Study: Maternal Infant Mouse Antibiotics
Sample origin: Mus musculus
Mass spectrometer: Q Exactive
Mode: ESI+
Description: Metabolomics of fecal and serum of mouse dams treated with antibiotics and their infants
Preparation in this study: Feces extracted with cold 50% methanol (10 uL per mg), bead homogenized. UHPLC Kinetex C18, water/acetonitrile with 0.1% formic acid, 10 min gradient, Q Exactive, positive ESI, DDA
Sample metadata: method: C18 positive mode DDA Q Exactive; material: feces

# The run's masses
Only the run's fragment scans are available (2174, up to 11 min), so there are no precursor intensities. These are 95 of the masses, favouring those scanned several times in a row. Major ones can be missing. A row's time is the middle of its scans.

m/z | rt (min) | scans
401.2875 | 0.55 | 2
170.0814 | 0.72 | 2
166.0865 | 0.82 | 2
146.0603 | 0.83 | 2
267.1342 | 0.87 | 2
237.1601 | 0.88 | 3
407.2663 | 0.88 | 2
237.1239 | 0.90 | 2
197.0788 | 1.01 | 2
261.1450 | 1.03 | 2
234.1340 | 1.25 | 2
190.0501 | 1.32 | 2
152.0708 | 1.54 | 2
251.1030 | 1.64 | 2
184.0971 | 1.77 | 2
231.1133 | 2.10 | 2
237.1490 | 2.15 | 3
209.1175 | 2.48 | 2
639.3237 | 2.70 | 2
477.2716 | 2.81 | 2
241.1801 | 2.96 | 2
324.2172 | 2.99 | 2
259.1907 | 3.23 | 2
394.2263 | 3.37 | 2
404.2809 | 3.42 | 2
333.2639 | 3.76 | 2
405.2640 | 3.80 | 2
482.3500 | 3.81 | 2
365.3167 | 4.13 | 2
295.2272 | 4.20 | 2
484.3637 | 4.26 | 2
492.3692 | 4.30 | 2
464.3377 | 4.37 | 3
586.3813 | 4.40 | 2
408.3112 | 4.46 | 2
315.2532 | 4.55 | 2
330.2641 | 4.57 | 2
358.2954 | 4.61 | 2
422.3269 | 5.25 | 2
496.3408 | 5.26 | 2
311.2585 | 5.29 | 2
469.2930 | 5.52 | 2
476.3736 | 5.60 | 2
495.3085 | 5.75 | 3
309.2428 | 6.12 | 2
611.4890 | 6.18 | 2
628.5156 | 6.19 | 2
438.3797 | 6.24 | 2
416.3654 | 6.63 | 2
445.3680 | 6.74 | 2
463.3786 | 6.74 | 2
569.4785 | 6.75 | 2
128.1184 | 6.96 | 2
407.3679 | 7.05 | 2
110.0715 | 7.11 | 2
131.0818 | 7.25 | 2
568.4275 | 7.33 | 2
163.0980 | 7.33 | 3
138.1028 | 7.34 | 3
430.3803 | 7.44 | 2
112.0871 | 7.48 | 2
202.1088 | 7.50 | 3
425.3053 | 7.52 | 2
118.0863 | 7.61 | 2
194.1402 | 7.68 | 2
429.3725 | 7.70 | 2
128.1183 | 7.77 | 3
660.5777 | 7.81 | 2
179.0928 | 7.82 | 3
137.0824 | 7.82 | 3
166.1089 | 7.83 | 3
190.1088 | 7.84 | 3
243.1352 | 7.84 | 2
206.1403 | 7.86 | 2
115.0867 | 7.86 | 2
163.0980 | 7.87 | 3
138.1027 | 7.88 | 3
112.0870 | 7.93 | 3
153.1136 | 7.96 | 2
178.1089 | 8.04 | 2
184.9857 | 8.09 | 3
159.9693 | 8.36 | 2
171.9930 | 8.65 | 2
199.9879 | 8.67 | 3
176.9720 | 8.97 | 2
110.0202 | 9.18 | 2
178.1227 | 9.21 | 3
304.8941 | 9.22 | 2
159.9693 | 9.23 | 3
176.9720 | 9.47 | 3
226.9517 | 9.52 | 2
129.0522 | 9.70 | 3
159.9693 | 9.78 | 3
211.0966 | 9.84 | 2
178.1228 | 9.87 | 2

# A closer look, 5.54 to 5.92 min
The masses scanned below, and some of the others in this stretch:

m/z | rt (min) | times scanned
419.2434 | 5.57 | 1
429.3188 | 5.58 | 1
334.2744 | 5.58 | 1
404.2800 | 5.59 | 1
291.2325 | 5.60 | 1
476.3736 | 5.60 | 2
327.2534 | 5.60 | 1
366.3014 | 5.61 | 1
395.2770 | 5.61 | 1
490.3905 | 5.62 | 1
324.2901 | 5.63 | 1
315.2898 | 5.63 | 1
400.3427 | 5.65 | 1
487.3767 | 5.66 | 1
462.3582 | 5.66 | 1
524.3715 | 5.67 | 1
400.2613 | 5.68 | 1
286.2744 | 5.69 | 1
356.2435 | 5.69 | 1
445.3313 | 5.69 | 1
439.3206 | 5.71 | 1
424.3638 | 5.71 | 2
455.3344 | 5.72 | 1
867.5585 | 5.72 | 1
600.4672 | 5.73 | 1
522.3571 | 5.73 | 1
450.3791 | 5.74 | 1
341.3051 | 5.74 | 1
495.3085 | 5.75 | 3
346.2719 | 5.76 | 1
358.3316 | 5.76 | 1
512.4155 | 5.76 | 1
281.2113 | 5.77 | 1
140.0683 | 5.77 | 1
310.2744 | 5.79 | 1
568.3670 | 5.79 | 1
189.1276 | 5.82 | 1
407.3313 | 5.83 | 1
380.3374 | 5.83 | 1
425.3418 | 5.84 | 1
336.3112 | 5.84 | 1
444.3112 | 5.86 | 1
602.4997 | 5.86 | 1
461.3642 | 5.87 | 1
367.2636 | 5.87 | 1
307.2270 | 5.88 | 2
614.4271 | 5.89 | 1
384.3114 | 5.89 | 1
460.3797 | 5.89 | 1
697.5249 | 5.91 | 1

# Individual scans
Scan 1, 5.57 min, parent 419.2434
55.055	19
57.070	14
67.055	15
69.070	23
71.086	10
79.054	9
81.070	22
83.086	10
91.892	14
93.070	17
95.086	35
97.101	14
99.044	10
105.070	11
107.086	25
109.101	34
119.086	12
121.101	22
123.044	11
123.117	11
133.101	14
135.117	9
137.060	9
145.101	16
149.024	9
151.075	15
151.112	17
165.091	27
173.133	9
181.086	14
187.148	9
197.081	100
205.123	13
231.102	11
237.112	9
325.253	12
Ion formula probably C24H35O6+. (p = 0.61).
Peak assignments: 55.055 = C4H7+; 57.070 = C4H9+; 67.055 = C5H7+; 69.070 = C5H9+; 71.086 = C5H11+; 79.054 = C6H7+; 81.070 = C6H9+; 83.086 = C6H11+; 93.070 = C7H9+; 95.086 = C7H11+; 97.101 = C7H13+; 99.044 = C5H7O2+; 105.070 = C8H9+; 107.086 = C8H11+; 109.101 = C8H13+; 119.086 = C9H11+; 123.044 = C7H7O2+; 123.117 = C9H15+; 137.060 = C8H9O2+; 145.101 = C11H13+; 149.024 = C8H5O3+; 151.075 = C9H11O2+; 151.112 = C10H15O+; 165.091 = C10H13O2+; 173.133 = C13H17+; 181.086 = C10H13O3+; 187.148 = C14H19+; 197.081 = C10H13O4+; 205.123 = C13H17O2+; 231.102 = C14H15O3+; 237.112 = C13H17O4+

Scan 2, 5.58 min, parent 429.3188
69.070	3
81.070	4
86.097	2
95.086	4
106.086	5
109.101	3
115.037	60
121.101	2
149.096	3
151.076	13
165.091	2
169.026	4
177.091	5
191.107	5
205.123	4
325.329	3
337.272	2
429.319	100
Likely formula C22H46O6 ([M+Na]+, ion C22H46NaO6+). This scan alone may not settle the call. (p = 0.72).
Peak assignments: 69.070 = C5H9+; 81.070 = C6H9+; 95.086 = C7H11+; 109.101 = C8H13+; 115.037 = C3H8NaO3+; 149.096 = C10H13O+; 151.076 = C9H11O2+; 429.319 = precursor

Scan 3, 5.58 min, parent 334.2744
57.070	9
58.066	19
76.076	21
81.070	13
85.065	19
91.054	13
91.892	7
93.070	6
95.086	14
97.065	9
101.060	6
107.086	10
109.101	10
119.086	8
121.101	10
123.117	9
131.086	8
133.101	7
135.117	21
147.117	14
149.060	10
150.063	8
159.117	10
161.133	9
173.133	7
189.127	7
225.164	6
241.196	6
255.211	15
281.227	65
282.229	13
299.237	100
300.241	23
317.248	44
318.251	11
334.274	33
Composition C21H36NO2+; not identified further. (p = 1.00).
Peak assignments: 57.070 = C4H9+; 58.066 = C3H8N+; 76.076 = C3H10NO+; 81.070 = C6H9+; 85.065 = C5H9O+; 91.054 = C7H7+; 93.070 = C7H9+; 95.086 = C7H11+; 97.065 = C6H9O+; 101.060 = C5H9O2+; 107.086 = C8H11+; 109.101 = C8H13+; 119.086 = C9H11+; 123.117 = C9H15+; 131.086 = C10H11+; 147.117 = C11H15+; 149.060 = C9H9O2+; 159.117 = C12H15+; 161.133 = C12H17+; 173.133 = C13H17+; 189.127 = C13H17O+; 241.196 = C18H25+; 255.211 = C19H27+; 281.227 = C21H29+ (loss of 2 H2O + NH3); 299.237 = C21H31O+ (loss of H2O + NH3); 317.248 = C21H33O2+ (loss of NH3); 334.274 = precursor

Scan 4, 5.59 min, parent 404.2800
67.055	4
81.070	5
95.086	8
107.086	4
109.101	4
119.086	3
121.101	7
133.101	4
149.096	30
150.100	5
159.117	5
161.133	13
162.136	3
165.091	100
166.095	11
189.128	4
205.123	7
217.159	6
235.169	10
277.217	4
Tentatively 9'-Carboxy-alpha-tocotrienol, CC(=CCCC1(C)CCc2c(C)c(O)c(C)c(C)c2O1)CCC=C(C)C(=O)O (C24H34O4, [M+NH4]+). (p = 0.53).
Ranked candidates for C24H34O4 [M+NH4]+: 9'-Carboxy-alpha-tocotrienol, CC(=CCCC1(C)CCc2c(C)c(O)c(C)c(C)c2O1)CCC=C(C)C(=O)O (53%); something else (47%)
Peak assignments: 81.070 = C6H9+; 95.086 = C7H11+; 107.086 = C8H11+; 149.096 = C10H13O+; 159.117 = C12H15+; 161.133 = C12H17+; 165.091 = C10H13O2+; 205.123 = C13H17O2+; 217.159 = C15H21O+; 235.169 = C15H23O2+

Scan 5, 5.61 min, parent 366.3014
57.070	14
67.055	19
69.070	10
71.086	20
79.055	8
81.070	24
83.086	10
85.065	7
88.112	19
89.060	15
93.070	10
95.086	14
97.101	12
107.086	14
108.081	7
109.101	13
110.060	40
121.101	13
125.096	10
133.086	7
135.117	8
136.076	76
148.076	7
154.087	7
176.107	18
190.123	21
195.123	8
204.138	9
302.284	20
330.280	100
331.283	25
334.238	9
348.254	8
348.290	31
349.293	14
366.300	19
Likely formula C22H39NO3 ([M+H]+, ion C22H40NO3+). (p = 0.81).
Peak assignments: 57.070 = C4H9+; 67.055 = C5H7+; 69.070 = C5H9+; 71.086 = C5H11+; 79.055 = C6H7+; 81.070 = C6H9+; 83.086 = C6H11+; 85.065 = C5H9O+; 88.112 = C5H14N+; 93.070 = C7H9+; 95.086 = C7H11+; 97.101 = C7H13+; 107.086 = C8H11+; 108.081 = C7H10N+; 109.101 = C8H13+; 110.060 = C6H8NO+; 125.096 = C8H13O+; 136.076 = C8H10NO+; 148.076 = C9H10NO+; 154.087 = C8H12NO2+; 176.107 = C11H14NO+; 190.123 = C12H16NO+; 302.284 = C21H36N+ (loss of CH2O2 + H2O); 330.280 = C22H36NO+ (loss of 2 H2O); 348.290 = C22H38NO2+ (loss of H2O); 366.300 = precursor

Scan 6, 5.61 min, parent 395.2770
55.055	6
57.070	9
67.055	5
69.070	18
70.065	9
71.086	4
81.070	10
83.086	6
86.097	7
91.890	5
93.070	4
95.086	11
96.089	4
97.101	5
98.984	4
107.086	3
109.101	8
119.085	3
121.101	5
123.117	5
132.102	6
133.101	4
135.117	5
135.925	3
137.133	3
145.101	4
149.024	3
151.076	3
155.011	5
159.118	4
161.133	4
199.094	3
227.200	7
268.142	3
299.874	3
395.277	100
By mass alone: 161.133 C12H17+, 151.076 C9H11O2+, 145.101 C11H13+, 137.133 C10H17+, 132.102 C6H14NO2+, 123.117 C9H15+, 119.085 C9H11+, 109.101 C8H13+, 107.086 C8H11+, 97.101 C7H13+, 95.086 C7H11+, 93.070 C7H9+, 86.097 C5H12N+, 83.086 C6H11+, 81.070 C6H9+, 71.086 C5H11+, 70.065 C4H8N+, 69.070 C5H9+, 67.055 C5H7+, 57.070 C4H9+, 55.055 C4H7+.

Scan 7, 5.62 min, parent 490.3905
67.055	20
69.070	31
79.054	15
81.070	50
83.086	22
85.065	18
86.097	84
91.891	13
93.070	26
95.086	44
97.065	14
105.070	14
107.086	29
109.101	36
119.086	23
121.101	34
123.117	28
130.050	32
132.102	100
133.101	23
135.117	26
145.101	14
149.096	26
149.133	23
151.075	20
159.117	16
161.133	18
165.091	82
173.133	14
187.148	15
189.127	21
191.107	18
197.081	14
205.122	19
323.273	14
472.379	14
[M+H]+ of C30H51NO4; a weak lead is CC(C)CC(NC1CCC2(C)C(CCC3C2CCC2(C)C(C(C)CCC(=O)O)CCC32)C1)C(=O)O or something close to it. (p = 0.50).
Peak assignments: 67.055 = C5H7+; 69.070 = C5H9+; 79.054 = C6H7+; 81.070 = C6H9+; 83.086 = C6H11+; 85.065 = C5H9O+; 86.097 = C5H12N+; 93.070 = C7H9+; 95.086 = C7H11+; 97.065 = C6H9O+; 105.070 = C8H9+; 107.086 = C8H11+; 109.101 = C8H13+; 119.086 = C9H11+; 123.117 = C9H15+; 130.050 = C5H8NO3+; 132.102 = C6H14NO2+; 145.101 = C11H13+; 149.096 = C10H13O+; 149.133 = C11H17+; 151.075 = C9H11O2+; 159.117 = C12H15+; 161.133 = C12H17+; 165.091 = C10H13O2+; 173.133 = C13H17+; 187.148 = C14H19+; 189.127 = C13H17O+; 191.107 = C12H15O2+; 197.081 = C10H13O4+; 205.122 = C13H17O2+; 472.379 = C30H50NO3+ (loss of H2O)

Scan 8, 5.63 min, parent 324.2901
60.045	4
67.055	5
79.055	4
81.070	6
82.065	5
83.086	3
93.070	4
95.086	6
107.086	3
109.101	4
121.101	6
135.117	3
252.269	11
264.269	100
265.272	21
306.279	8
C20H39NO3, seen as [M+H-H2O]+: Cer 18:1;O2/2:0. Double-bond positions are not determined.
Peak assignments: 60.045 = C2H6NO+; 67.055 = C5H7+; 79.055 = C6H7+; 81.070 = C6H9+; 83.086 = C6H11+; 93.070 = C7H9+; 95.086 = C7H11+; 107.086 = C8H11+; 109.101 = C8H13+; 252.269 = C17H34N+ (loss of C3H4O2); 264.269 = C18H34N+ (loss of C2H4O2); 306.279 = C20H36NO+ (loss of H2O)

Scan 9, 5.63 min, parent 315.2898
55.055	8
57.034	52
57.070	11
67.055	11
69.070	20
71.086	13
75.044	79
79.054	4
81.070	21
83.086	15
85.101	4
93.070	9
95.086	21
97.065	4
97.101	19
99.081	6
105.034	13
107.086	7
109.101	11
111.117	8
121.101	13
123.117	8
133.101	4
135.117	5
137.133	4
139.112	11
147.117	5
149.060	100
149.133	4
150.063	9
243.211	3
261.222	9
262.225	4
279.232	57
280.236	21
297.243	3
Likely formula C19H38O3 ([M+H]+, ion C19H39O3+). (p = 0.94).
Peak assignments: 55.055 = C4H7+; 57.034 = C3H5O+; 57.070 = C4H9+; 67.055 = C5H7+; 69.070 = C5H9+; 71.086 = C5H11+; 75.044 = C3H7O2+; 79.054 = C6H7+; 81.070 = C6H9+; 83.086 = C6H11+; 93.070 = C7H9+; 95.086 = C7H11+; 97.065 = C6H9O+; 97.101 = C7H13+; 99.081 = C6H11O+; 107.086 = C8H11+; 109.101 = C8H13+; 111.117 = C8H15+; 123.117 = C9H15+; 139.112 = C9H15O+; 147.117 = C11H15+

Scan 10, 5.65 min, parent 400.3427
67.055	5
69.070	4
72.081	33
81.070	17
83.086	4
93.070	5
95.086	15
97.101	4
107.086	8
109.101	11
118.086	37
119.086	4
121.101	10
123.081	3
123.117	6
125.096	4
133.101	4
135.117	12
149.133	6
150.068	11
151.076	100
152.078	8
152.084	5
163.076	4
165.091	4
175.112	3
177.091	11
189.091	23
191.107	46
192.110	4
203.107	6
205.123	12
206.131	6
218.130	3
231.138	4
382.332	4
Ion formula probably C23H46NO4+. This scan alone may not settle the call. (p = 0.86).
Peak assignments: 67.055 = C5H7+; 69.070 = C5H9+; 72.081 = C4H10N+; 81.070 = C6H9+; 93.070 = C7H9+; 95.086 = C7H11+; 97.101 = C7H13+; 107.086 = C8H11+; 109.101 = C8H13+; 118.086 = C5H12NO2+; 123.117 = C9H15+; 149.133 = C11H17+; 150.068 = C9H10O2+•; 151.076 = C9H11O2+; 165.091 = C10H13O2+; 177.091 = C11H13O2+; 191.107 = C12H15O2+; 205.123 = C13H17O2+

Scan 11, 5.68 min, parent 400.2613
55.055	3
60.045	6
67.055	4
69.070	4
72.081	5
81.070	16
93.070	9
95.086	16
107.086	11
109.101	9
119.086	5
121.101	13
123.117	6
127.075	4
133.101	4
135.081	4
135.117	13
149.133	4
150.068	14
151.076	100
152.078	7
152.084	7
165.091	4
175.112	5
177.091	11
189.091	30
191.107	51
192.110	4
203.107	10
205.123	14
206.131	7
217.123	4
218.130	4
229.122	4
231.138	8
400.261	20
Best formula C21H38NO4P as [M+H]+; not identified further.
Peak assignments: 60.045 = C2H6NO+; 72.081 = C4H10N+; 81.070 = C6H9+; 93.070 = C7H9+; 95.086 = C7H11+; 107.086 = C8H11+; 109.101 = C8H13+; 119.086 = C9H11+; 123.117 = C9H15+; 149.133 = C11H17+; 175.112 = C12H15O+; 400.261 = precursor

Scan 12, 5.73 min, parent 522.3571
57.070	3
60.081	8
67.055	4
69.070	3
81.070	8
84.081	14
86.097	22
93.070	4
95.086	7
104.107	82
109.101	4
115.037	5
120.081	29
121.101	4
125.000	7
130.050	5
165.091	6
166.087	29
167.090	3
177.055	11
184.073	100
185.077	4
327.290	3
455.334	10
[M+H]+ of LPC 18:1, C26H52NO7P (rule-based lipid annotation). Double-bond position and branching are not determined.
Peak assignments: 60.081 = C3H10N+; 81.070 = C6H9+; 84.081 = C5H10N+; 86.097 = C5H12N+; 95.086 = C7H11+; 104.107 = C5H14NO+; 120.081 = C8H10N+; 125.000 = C2H6O4P+; 130.050 = C5H8NO3+; 165.091 = C10H13O2+; 166.087 = C9H12NO2+; 177.055 = C10H9O3+; 184.073 = C5H15NO4P+

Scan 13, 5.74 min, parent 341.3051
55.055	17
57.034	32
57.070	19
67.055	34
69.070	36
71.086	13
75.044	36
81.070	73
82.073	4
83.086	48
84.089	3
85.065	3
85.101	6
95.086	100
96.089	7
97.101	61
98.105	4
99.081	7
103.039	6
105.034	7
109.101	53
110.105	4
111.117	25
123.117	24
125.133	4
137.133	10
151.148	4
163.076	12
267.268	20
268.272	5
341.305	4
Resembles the [M+H-H2O]+ spectrum of MG 16:1 (m/z 311.2581); the precursor differs by +C2H6. That gives C21H41O3+. Treat the relationship as a lead only.
Peak assignments: 55.055 = C4H7+; 57.034 = C3H5O+; 57.070 = C4H9+; 67.055 = C5H7+; 69.070 = C5H9+; 71.086 = C5H11+; 81.070 = C6H9+; 83.086 = C6H11+; 85.065 = C5H9O+; 85.101 = C6H13+; 95.086 = C7H11+; 97.101 = C7H13+; 99.081 = C6H11O+; 109.101 = C8H13+; 111.117 = C8H15+; 123.117 = C9H15+; 125.133 = C9H17+; 137.133 = C10H17+; 151.148 = C11H19+; 267.268 = C18H35O+ (loss of C3H6O2); 341.305 = precursor

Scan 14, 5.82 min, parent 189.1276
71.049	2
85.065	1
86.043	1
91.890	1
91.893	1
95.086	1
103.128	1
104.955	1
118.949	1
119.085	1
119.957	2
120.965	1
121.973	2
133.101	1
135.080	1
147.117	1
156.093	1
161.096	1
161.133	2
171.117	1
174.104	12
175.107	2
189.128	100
Composition C13H17O+; not identified further. Possibly formed in the source. (p = 0.93).
Peak assignments: 71.049 = C4H7O+; 85.065 = C5H9O+; 95.086 = C7H11+ (loss of C6H6O); 119.085 = C9H11+ (loss of C4H6O); 135.080 = C9H11O+ (loss of C4H6); 147.117 = C11H15+ (loss of C2H2O); 161.096 = C11H13O+ (loss of C2H4); 161.133 = C12H17+ (loss of CO); 171.117 = C13H15+ (loss of H2O); 174.104 = C12H14O+•; 189.128 = precursor

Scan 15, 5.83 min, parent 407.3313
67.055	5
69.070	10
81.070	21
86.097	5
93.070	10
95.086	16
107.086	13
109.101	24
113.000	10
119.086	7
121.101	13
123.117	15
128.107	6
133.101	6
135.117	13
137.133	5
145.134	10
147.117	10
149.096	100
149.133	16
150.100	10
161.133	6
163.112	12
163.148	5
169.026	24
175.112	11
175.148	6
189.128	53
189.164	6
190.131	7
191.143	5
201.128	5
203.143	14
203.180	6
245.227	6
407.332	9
Composition C29H43O+; not identified further. This ion alone may not settle the call. (p = 0.90).
Peak assignments: 67.055 = C5H7+; 69.070 = C5H9+; 81.070 = C6H9+; 93.070 = C7H9+; 95.086 = C7H11+; 107.086 = C8H11+; 109.101 = C8H13+; 119.086 = C9H11+; 123.117 = C9H15+; 137.133 = C10H17+; 147.117 = C11H15+; 149.096 = C10H13O+; 149.133 = C11H17+; 161.133 = C12H17+; 163.112 = C11H15O+; 163.148 = C12H19+; 175.112 = C12H15O+; 175.148 = C13H19+; 189.128 = C13H17O+; 189.164 = C14H21+; 191.143 = C13H19O+; 201.128 = C14H17O+; 203.143 = C14H19O+; 203.180 = C15H23+; 245.227 = C18H29+; 407.332 = precursor

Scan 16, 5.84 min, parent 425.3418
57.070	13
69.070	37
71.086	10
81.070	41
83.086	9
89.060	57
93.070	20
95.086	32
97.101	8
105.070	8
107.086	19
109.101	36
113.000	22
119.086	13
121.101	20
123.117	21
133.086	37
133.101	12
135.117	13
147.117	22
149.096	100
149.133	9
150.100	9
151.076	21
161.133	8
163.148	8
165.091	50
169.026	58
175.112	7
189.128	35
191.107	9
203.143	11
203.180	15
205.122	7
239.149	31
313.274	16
Tentatively alpha-Tocotrienol, CC(C)=CCCC(C)=CCCC(C)=CCCC1(C)CCc2c(C)c(O)c(C)c(C)c2O1 (C29H44O2, [M+H]+). (p = 0.51).
Ranked candidates for C29H44O2 [M+H]+: alpha-Tocotrienol, CC(C)=CCCC(C)=CCCC(C)=CCCC1(C)CCc2c(C)c(O)c(C)c(C)c2O1 (51%); C=CC(=C(C)CCC=C(C)CCCC(C)C)C1(C)CCc2c(C)c(O)c(C)c(C)c2O1 (4%); CCC(C)=CCCC(C)=CCCC(C)=CCCC1CCc2c(C)c(O)c(C)c(C)c2O1 (3%); something else (42%)
Peak assignments: 57.070 = C4H9+; 69.070 = C5H9+; 71.086 = C5H11+; 81.070 = C6H9+; 83.086 = C6H11+; 93.070 = C7H9+; 95.086 = C7H11+; 97.101 = C7H13+; 105.070 = C8H9+; 107.086 = C8H11+; 109.101 = C8H13+; 119.086 = C9H11+; 123.117 = C9H15+; 147.117 = C11H15+; 149.096 = C10H13O+; 149.133 = C11H17+; 151.076 = C9H11O2+; 161.133 = C12H17+; 163.148 = C12H19+; 165.091 = C10H13O2+; 175.112 = C12H15O+; 189.128 = C13H17O+; 191.107 = C12H15O2+; 203.143 = C14H19O+; 203.180 = C15H23+; 205.122 = C13H17O2+

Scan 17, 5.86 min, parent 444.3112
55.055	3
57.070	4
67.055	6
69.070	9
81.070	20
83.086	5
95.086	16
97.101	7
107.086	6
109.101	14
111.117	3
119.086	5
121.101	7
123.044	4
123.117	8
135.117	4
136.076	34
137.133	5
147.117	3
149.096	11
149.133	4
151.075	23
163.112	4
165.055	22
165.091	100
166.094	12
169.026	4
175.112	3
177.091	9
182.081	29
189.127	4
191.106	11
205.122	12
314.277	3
Level 3: C27H41NO4 | [M+H]+ | FA 18:2 amide of tyrosine or isomer. The chain is known only by its carbons and double bonds.
Peak assignments: 55.055 = C4H7+; 57.070 = C4H9+; 67.055 = C5H7+; 69.070 = C5H9+; 81.070 = C6H9+; 83.086 = C6H11+; 95.086 = C7H11+; 97.101 = C7H13+; 109.101 = C8H13+; 111.117 = C8H15+; 119.086 = C9H11+; 123.044 = C7H7O2+; 123.117 = C9H15+; 136.076 = C8H10NO+; 149.096 = C10H13O+; 149.133 = C11H17+; 163.112 = C11H15O+; 165.055 = C9H9O3+; 165.091 = C10H13O2+; 175.112 = C12H15O+; 177.091 = C11H13O2+; 182.081 = C9H12NO3+; 191.106 = C12H15O2+; 205.122 = C13H17O2+

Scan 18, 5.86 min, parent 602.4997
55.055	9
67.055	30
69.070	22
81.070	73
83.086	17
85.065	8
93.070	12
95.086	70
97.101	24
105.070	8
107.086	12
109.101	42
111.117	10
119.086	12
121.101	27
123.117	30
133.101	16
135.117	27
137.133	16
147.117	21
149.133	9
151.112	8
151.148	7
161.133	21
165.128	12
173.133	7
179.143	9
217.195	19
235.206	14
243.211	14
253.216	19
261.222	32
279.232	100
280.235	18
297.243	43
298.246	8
Composition C34H68NO7+; not identified further. (p = 0.94).
Peak assignments: 55.055 = C4H7+; 67.055 = C5H7+; 69.070 = C5H9+; 81.070 = C6H9+; 83.086 = C6H11+; 85.065 = C5H9O+; 93.070 = C7H9+; 95.086 = C7H11+; 97.101 = C7H13+; 105.070 = C8H9+; 107.086 = C8H11+; 109.101 = C8H13+; 111.117 = C8H15+; 119.086 = C9H11+; 123.117 = C9H15+; 137.133 = C10H17+; 147.117 = C11H15+; 149.133 = C11H17+; 151.112 = C10H15O+; 151.148 = C11H19+; 161.133 = C12H17+; 165.128 = C11H17O+; 173.133 = C13H17+; 179.143 = C12H19O+; 217.195 = C16H25+; 235.206 = C16H27O+; 243.211 = C18H27+; 253.216 = C16H29O2+; 261.222 = C18H29O+; 279.232 = C18H31O2+; 297.243 = C18H33O3+

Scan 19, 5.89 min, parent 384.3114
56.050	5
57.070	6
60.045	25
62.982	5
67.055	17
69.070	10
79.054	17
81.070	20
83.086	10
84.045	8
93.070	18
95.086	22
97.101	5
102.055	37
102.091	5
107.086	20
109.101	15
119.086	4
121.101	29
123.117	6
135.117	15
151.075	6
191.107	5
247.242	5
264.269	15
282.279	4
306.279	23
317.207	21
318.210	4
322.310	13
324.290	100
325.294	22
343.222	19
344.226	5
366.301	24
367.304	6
Composition C22H42NO4+; not identified further. (p = 1.00).
Peak assignments: 56.050 = C3H6N+; 57.070 = C4H9+; 60.045 = C2H6NO+; 67.055 = C5H7+; 69.070 = C5H9+; 79.054 = C6H7+; 81.070 = C6H9+; 83.086 = C6H11+; 84.045 = C4H6NO+; 93.070 = C7H9+; 95.086 = C7H11+; 97.101 = C7H13+; 102.055 = C4H8NO2+; 102.091 = C5H12NO+; 107.086 = C8H11+; 109.101 = C8H13+; 123.117 = C9H15+; 151.075 = C9H11O2+; 191.107 = C12H15O2+; 247.242 = C18H31+; 264.269 = C18H34N+; 282.279 = C18H36NO+; 306.279 = C20H36NO+ (loss of C2H6O3); 322.310 = C21H40NO+ (loss of CH2O3); 324.290 = C20H38NO2+ (loss of C2H4O2); 366.301 = C22H40NO3+ (loss of H2O)

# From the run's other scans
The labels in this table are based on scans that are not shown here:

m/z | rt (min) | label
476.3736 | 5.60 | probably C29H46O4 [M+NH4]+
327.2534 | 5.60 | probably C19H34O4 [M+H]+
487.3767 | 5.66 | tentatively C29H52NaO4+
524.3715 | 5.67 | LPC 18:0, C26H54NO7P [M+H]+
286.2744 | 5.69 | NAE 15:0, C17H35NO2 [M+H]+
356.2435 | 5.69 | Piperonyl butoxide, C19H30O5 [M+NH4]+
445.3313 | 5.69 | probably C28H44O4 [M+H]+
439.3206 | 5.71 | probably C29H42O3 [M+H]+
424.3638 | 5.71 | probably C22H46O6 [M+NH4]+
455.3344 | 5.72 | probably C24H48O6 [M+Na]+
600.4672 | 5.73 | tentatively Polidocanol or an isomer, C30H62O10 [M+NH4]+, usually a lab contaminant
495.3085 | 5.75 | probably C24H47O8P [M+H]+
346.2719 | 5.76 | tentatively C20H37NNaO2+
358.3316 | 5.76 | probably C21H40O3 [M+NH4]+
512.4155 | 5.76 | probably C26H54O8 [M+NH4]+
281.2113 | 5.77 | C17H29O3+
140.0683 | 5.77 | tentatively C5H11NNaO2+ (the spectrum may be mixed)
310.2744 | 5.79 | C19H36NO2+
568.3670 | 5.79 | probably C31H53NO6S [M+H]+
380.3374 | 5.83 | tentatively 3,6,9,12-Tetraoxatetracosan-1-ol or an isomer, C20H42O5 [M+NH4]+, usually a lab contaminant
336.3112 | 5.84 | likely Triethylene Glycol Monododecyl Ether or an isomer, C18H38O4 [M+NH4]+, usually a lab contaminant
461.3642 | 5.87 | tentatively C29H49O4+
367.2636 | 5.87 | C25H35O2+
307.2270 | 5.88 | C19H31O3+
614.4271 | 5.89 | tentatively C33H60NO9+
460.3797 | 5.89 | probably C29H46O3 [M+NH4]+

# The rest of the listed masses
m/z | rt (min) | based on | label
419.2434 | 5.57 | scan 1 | tentatively C24H35O6+
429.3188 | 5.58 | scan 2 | probably C22H46O6 [M+Na]+
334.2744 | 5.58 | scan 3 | C21H36NO2+
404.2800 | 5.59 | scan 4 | tentatively 9'-Carboxy-alpha-tocotrienol, C24H34O4 [M+NH4]+
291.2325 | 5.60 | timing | probably [M+H-2H2O]+ of the molecule that gives 327.2534 (C19H34O4)
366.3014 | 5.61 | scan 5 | probably C22H39NO3 [M+H]+
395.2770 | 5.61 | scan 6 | unlabelled
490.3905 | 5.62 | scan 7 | tentatively CC(C)CC(NC1CCC2(C)C(CCC3C2CCC2(C)C(C(C)CCC(=O)O)CCC32)C1)C(=O)O or an isomer, C30H51NO4 [M+H]+
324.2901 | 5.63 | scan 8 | putatively Cer 18:1;O2/2:0, C20H39NO3 [M+H-H2O]+
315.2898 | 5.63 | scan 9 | probably C19H38O3 [M+H]+
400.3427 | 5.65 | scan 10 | tentatively C23H46NO4+
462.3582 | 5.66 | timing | probably [M+NH4]+ of the molecule that gives 445.3313 (C28H44O4)
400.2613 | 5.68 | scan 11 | probably C21H38NO4P [M+H]+
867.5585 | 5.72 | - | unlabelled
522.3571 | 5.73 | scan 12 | LPC 18:1, C26H52NO7P [M+H]+
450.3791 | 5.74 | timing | probably [M+NH4]+ of the molecule that gives 455.3344 (C24H48O6)
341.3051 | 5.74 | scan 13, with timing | probably [M+H]+ of the molecule that gives 358.3316 (C21H40O3)
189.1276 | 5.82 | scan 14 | C13H17O+
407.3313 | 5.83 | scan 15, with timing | probably [M+H-H2O]+ of the molecule that gives 425.3418 (tentatively alpha-Tocotrienol)
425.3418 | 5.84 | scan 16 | tentatively alpha-Tocotrienol, C29H44O2 [M+H]+
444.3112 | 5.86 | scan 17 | tentatively FA 18:2 amide of tyrosine or an isomer, C27H41NO4 [M+H]+
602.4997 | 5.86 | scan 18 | C34H68NO7+
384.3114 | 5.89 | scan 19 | C22H42NO4+
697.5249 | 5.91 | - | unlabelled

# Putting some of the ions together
- At 5.60 min, 2 masses probably come from one molecule, C19H34O4: 327.2534 [M+H]+ and 291.2325 [M+H-2H2O]+.
- At 5.69 min, 2 masses probably come from one molecule, C28H44O4: 445.3313 [M+H]+ and 462.3582 [M+NH4]+.
- At 5.72 min, 2 masses probably come from one molecule, C24H48O6: 455.3344 [M+Na]+ and 450.3791 [M+NH4]+.
- At 5.76 min, 2 masses probably come from one molecule, C21H40O3: 358.3316 [M+NH4]+ and 341.3051 [M+H]+.
- At 5.84 min, 2 masses probably come from one molecule, tentatively alpha-Tocotrienol (C29H44O2): 425.3418 [M+H]+ and 407.3313 [M+H-H2O]+.